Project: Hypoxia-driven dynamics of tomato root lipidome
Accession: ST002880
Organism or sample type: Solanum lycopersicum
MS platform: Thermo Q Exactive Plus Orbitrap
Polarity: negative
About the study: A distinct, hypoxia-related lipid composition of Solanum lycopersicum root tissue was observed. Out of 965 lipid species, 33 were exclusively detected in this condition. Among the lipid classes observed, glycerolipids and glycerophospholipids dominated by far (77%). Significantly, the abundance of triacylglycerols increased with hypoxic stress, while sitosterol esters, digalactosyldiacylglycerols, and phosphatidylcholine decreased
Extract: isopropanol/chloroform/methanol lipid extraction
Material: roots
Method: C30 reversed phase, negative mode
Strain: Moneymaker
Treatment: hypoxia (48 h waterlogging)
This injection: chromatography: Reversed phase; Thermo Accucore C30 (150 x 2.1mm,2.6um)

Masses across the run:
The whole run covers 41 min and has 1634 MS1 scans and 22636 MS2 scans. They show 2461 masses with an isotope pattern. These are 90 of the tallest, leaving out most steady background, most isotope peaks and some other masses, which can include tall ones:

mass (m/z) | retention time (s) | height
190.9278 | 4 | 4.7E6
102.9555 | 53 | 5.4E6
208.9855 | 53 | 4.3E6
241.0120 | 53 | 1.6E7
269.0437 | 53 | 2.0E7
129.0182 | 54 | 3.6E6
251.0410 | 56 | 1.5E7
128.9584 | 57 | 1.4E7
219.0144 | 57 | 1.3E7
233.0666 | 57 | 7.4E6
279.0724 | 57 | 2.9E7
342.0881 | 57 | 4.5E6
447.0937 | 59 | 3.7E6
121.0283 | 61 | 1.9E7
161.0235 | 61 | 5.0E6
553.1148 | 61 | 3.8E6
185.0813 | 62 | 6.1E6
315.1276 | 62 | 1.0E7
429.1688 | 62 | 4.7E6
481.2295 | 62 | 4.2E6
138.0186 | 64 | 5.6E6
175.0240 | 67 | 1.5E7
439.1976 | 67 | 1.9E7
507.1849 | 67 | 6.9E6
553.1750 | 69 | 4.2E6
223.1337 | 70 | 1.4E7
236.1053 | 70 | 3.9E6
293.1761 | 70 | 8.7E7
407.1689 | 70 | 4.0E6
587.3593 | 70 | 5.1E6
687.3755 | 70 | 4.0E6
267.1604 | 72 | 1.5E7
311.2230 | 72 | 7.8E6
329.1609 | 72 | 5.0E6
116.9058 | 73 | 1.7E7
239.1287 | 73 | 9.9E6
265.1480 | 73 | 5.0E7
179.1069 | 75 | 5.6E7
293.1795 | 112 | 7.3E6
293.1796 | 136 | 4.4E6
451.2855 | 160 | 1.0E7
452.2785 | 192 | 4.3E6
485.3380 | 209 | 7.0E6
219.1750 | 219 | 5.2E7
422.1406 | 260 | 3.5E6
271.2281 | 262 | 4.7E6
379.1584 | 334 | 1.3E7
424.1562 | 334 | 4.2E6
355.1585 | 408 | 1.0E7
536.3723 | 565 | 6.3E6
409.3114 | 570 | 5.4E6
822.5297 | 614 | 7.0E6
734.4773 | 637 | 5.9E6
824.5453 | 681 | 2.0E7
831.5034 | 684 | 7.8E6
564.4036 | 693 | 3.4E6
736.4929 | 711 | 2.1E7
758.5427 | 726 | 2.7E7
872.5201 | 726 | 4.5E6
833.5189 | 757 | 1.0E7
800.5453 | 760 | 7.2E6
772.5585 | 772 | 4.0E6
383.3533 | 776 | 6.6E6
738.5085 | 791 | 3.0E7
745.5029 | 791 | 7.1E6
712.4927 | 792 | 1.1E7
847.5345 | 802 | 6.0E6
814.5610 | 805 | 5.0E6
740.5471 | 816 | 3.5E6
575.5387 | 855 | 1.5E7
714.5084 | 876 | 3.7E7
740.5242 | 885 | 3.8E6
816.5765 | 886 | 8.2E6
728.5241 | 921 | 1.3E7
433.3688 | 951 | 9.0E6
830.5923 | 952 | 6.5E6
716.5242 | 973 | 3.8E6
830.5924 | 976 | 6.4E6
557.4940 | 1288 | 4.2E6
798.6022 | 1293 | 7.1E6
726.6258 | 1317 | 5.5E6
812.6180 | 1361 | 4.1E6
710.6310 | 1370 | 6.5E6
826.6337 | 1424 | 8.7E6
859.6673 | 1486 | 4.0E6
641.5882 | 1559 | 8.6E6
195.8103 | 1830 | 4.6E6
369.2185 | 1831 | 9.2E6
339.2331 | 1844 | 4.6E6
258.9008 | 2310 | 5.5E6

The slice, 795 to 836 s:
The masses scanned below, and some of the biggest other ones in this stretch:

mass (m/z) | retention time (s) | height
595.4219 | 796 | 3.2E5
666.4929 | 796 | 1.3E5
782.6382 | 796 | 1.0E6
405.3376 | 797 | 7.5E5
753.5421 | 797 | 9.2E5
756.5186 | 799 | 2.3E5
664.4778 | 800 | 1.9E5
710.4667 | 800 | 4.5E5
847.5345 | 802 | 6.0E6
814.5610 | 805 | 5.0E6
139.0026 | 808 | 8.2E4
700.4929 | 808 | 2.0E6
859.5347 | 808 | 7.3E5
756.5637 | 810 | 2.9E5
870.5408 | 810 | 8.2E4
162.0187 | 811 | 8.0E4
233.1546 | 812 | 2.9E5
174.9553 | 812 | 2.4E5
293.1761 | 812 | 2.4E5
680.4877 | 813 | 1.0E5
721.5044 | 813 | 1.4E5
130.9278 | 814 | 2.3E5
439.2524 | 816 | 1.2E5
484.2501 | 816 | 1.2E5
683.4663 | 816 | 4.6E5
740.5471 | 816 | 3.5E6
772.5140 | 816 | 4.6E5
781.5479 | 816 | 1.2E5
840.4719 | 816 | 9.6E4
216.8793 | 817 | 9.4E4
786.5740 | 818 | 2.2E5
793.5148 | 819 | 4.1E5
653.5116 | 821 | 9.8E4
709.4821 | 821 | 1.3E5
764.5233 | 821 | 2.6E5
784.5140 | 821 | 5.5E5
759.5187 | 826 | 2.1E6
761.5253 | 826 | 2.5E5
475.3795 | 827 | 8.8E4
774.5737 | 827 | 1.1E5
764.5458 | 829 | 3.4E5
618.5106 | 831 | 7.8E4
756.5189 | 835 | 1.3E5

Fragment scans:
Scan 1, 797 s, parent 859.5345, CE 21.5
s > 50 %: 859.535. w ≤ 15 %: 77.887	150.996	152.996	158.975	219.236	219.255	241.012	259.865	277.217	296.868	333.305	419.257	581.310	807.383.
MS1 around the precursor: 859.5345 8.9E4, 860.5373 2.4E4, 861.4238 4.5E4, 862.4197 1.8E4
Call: [M-H]- of PI 36:3, C45H81O13P.
Peak assignments: 152.996 C3H6O5P-; 241.012 C6H10O8P-; 277.217 C18H29O2-; 419.257 C21H40O6P-; 581.310 C27H50O11P-; 859.535 C45H80O13P- (precursor)

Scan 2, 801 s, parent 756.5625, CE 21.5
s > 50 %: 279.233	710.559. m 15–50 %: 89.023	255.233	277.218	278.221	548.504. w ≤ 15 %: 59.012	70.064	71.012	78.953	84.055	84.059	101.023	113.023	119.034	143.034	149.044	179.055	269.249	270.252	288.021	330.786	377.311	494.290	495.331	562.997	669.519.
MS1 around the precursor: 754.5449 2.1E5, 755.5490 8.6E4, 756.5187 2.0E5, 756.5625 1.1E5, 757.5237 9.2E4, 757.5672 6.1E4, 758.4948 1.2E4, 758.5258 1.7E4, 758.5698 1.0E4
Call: Composition C42H78NO10-; not identified further. Class: Sphingolipids.
Peak assignments: 255.233 C16H31O2-; 269.249 C17H33O2-; 277.218 C18H29O2-; 279.233 C18H31O2-; 548.504 C35H66NO3-; 710.559 C41H76NO8- loss of CH2O2

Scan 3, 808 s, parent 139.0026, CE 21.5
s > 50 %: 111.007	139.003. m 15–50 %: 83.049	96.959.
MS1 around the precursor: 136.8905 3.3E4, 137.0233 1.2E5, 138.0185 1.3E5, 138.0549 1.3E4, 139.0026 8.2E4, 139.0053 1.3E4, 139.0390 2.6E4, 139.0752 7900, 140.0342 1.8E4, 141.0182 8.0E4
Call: Reads as inorganic or metal-containing ion. This scan alone may not settle the call.

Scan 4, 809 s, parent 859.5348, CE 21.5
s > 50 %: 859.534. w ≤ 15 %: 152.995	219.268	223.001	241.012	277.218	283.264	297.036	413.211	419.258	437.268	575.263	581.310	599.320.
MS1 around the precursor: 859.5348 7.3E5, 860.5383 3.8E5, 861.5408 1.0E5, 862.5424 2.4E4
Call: Fragments are those of a phosphatidylinositol. Mass fits PI 18:0_18:3, C45H81O13P, as [M-H]-.
Peak assignments: 223.001 C6H8O7P-; 241.012 C6H10O8P-; 277.218 C18H29O2-; 283.264 C18H35O2-; 413.211 C28H29O3-; 419.258 C21H40O6P-; 575.263 C27H44O11P-; 581.310 C27H50O11P-; 599.320 C27H52O12P-; 859.534 C45H80O13P- (precursor)

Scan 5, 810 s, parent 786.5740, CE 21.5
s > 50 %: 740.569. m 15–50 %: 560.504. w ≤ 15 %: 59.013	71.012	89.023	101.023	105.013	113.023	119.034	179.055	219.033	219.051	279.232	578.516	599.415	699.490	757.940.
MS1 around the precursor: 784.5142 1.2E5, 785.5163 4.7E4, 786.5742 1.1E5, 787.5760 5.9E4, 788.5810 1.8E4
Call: Composition C43H80NO11-; not identified further.
Peak assignments: 179.055 C6H11O6-; 560.504 C36H66NO3-; 578.516 C36H68NO4-; 740.569 C42H78NO9- loss of CH2O2

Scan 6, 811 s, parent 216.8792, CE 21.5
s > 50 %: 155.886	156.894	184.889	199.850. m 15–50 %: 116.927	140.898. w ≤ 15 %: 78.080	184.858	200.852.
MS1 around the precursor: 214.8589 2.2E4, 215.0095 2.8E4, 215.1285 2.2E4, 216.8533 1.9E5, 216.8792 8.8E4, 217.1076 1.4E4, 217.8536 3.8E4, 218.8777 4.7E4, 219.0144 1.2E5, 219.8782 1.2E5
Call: Reads as inorganic or metal-containing ion. The spectrum may be mixed.

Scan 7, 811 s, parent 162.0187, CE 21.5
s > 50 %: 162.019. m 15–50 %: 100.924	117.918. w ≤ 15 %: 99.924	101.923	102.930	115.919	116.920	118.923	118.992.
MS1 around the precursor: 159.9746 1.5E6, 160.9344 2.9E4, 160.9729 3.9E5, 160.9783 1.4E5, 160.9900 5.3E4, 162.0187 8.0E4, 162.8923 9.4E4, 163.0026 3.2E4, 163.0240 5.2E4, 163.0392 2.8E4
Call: Reads as inorganic or metal-containing ion.

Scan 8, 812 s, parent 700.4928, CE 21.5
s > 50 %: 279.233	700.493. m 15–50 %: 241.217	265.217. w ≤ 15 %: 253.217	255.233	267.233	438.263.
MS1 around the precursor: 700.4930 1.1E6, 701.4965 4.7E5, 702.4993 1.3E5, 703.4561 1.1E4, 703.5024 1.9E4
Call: phosphatidylethanolamine; PE 15:0_18:2; C38H72NO8P; [M-H]-. Chain lengths come from the fragments; sn-positions and double-bond positions are open.
Peak assignments: 241.217 C15H29O2-; 253.217 C16H29O2-; 255.233 C16H31O2-; 265.217 C17H29O2-; 267.233 C17H31O2-; 279.233 C18H31O2-; 438.263 C20H41NO7P-; 700.493 C38H71NO8P- (precursor)

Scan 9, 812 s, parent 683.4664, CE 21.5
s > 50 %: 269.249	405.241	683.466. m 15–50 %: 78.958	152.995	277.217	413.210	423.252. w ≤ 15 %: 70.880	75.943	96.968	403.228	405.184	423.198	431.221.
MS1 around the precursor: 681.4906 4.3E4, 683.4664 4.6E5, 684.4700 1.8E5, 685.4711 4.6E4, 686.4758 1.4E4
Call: Level 3: PA 17:0_18:3 | C38H69O8P | [M-H]-. Double-bond positions are not determined.
Peak assignments: 269.249 C17H33O2-; 277.217 C18H29O2-; 405.241 C20H38O6P-; 413.210 C21H34O6P-; 423.252 C20H40O7P-; 431.221 C21H36O7P-; 683.466 C38H68O8P- (precursor)

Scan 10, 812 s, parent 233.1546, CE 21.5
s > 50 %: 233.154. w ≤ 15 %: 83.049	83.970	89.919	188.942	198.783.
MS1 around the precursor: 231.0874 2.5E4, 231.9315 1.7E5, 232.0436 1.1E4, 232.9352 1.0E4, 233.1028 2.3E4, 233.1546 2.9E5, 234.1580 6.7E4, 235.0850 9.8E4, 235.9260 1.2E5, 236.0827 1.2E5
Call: Tentative composition C15H21O2-. This scan alone may not settle the call.

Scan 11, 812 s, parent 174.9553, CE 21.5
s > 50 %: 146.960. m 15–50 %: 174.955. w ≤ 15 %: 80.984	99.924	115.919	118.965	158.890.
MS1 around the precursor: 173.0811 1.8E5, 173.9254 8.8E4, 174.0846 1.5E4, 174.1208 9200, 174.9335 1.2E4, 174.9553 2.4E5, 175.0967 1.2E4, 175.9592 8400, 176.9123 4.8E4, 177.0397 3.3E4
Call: Reads as inorganic or metal-containing ion.

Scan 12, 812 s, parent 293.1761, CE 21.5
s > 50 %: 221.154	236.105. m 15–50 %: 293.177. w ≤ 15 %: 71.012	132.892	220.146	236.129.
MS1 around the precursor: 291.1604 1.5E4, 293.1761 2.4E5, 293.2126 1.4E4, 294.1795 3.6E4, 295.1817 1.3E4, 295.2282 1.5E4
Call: C17H25O4-; most likely C17H26O4 as [M-H]-. No structure assigned.
Peak assignments: 221.154 C14H21O2- loss of C3H4O2; 236.105 C13H16O4-•; 293.177 C17H25O4- (precursor)
Structure candidates for C17H26O4 [M-H]-, most likely first: CC(C)(C)C1=CC(O)(CCC(=O)O)C=C(C(C)(C)C)C1=O (0.37); CCOC(=O)C1=CC(O)(C(C)(C)C)C(=O)C(C(C)(C)C)=C1 (0.04); (3,5-ditert-butyl-4-hydroxyphenyl) 3-hydroxypropanoate, CC(C)(C)c1cc(OC(=O)CCO)cc(C(C)(C)C)c1O (0.04); not listed (0.55)

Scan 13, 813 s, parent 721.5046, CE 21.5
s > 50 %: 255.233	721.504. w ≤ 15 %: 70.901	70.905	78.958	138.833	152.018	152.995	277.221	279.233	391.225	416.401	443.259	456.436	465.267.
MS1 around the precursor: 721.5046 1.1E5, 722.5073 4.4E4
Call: Lipid: PG 16:0_16:0 (C38H75O10P, [M-H]-). The spectrum gives chain length, not branching or attachment site.
Peak assignments: 255.233 C16H31O2-; 279.233 C18H31O2-; 391.225 C19H36O6P-; 721.504 C38H74O10P- (precursor)

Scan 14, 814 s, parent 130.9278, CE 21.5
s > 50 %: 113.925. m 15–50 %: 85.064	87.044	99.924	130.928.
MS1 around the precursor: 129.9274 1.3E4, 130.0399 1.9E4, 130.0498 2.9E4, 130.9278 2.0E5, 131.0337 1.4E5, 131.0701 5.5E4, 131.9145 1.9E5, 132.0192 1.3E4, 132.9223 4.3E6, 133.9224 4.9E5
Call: Reads as inorganic or metal-containing ion.

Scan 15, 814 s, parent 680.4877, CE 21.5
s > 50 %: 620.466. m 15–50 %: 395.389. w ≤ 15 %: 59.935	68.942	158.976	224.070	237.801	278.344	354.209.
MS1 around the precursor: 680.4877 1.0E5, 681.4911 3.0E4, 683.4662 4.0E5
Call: Tentatively the lipid LPC 26:0 (C34H70NO7P, [M+HCOO]-).
Peak assignments: 395.389 C26H51O2-; 620.466 C33H67NO7P- loss of C2H4O2

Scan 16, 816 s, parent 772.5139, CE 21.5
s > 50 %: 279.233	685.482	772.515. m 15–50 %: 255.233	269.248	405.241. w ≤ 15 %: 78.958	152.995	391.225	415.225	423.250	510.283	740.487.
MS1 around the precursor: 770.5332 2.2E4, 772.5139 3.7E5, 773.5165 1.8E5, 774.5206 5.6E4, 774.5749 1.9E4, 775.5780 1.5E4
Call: The fragments point to phosphatidylserine: PS 17:0_18:2, C41H76NO10P, [M-H]-.
Peak assignments: 152.995 C3H6O5P-; 255.233 C16H31O2-; 269.248 C17H33O2-; 279.233 C18H31O2-; 405.241 C20H38O6P-; 415.225 C21H36O6P-; 685.482 C38H70O8P- loss of C3H5NO2; 772.515 C41H75NO10P- (precursor)

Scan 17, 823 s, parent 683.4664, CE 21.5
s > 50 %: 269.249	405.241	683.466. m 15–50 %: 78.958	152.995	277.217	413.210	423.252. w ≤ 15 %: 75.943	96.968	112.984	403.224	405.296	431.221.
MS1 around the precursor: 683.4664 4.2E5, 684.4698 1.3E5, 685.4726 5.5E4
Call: Lipid: PA 17:0_18:3 (C38H69O8P, [M-H]-). Double-bond positions are not determined.
Peak assignments: 269.249 C17H33O2-; 277.217 C18H29O2-; 405.241 C20H38O6P-; 413.210 C21H34O6P-; 423.252 C20H40O7P-; 431.221 C21H36O7P-; 683.466 C38H68O8P- (precursor)

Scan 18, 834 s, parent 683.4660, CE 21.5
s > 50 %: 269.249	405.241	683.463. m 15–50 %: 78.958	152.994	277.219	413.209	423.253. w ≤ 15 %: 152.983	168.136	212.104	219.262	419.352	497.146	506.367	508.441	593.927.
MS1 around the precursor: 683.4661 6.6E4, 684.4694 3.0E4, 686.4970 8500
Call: Lipid: PA 17:0_18:3 (C38H69O8P, [M-H]-).
Peak assignments: 269.249 C17H33O2-; 405.241 C20H38O6P-; 413.209 C21H34O6P-; 419.352 C27H47O3-; 423.253 C20H40O7P-; 683.463 C38H68O8P- (precursor)

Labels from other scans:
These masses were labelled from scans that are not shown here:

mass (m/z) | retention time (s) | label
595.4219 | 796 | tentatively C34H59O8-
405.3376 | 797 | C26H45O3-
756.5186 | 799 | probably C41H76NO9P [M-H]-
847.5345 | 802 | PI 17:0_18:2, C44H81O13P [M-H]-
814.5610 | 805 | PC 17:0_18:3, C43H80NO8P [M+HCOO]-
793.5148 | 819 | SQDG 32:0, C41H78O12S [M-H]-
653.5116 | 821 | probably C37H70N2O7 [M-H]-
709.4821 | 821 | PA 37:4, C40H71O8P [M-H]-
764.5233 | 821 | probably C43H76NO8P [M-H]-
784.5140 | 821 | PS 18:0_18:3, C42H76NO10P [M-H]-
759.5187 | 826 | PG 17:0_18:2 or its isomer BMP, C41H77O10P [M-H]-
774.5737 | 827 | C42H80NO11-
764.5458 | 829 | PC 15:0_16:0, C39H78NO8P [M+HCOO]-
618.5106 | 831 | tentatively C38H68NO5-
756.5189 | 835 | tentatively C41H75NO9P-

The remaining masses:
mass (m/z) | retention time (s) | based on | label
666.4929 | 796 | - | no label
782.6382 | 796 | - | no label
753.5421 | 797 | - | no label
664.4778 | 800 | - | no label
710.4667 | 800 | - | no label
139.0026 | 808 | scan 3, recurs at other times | probably an inorganic or metal-containing ion (perhaps background, or a peak's tail)
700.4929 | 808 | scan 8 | PE 15:0_18:2, C38H72NO8P [M-H]-
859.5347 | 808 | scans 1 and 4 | PI 36:3, C45H81O13P [M-H]-
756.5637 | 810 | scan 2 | C42H78NO10-
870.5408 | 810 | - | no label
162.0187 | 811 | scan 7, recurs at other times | probably an inorganic or metal-containing ion (perhaps background, or a peak's tail)
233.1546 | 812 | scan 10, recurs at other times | tentatively C15H21O2- (perhaps background, or a peak's tail)
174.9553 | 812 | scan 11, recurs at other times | probably an inorganic or metal-containing ion (perhaps background, or a peak's tail)
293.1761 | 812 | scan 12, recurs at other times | probably C17H26O4 [M-H]- (perhaps background, or a peak's tail)
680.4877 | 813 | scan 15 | tentatively LPC 26:0, C34H70NO7P [M+HCOO]-
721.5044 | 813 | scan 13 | PG 16:0_16:0 or its isomer BMP, C38H75O10P [M-H]-
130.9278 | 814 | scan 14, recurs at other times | probably an inorganic or metal-containing ion (perhaps background, or a peak's tail)
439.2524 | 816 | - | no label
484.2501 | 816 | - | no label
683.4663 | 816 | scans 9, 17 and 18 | PA 17:0_18:3, C38H69O8P [M-H]-
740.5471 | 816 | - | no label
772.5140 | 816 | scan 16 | PS 17:0_18:2, C41H76NO10P [M-H]-
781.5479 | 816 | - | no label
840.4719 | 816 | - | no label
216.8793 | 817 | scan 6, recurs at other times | probably an inorganic or metal-containing ion (perhaps background, or a peak's tail)
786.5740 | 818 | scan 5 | C43H80NO11-
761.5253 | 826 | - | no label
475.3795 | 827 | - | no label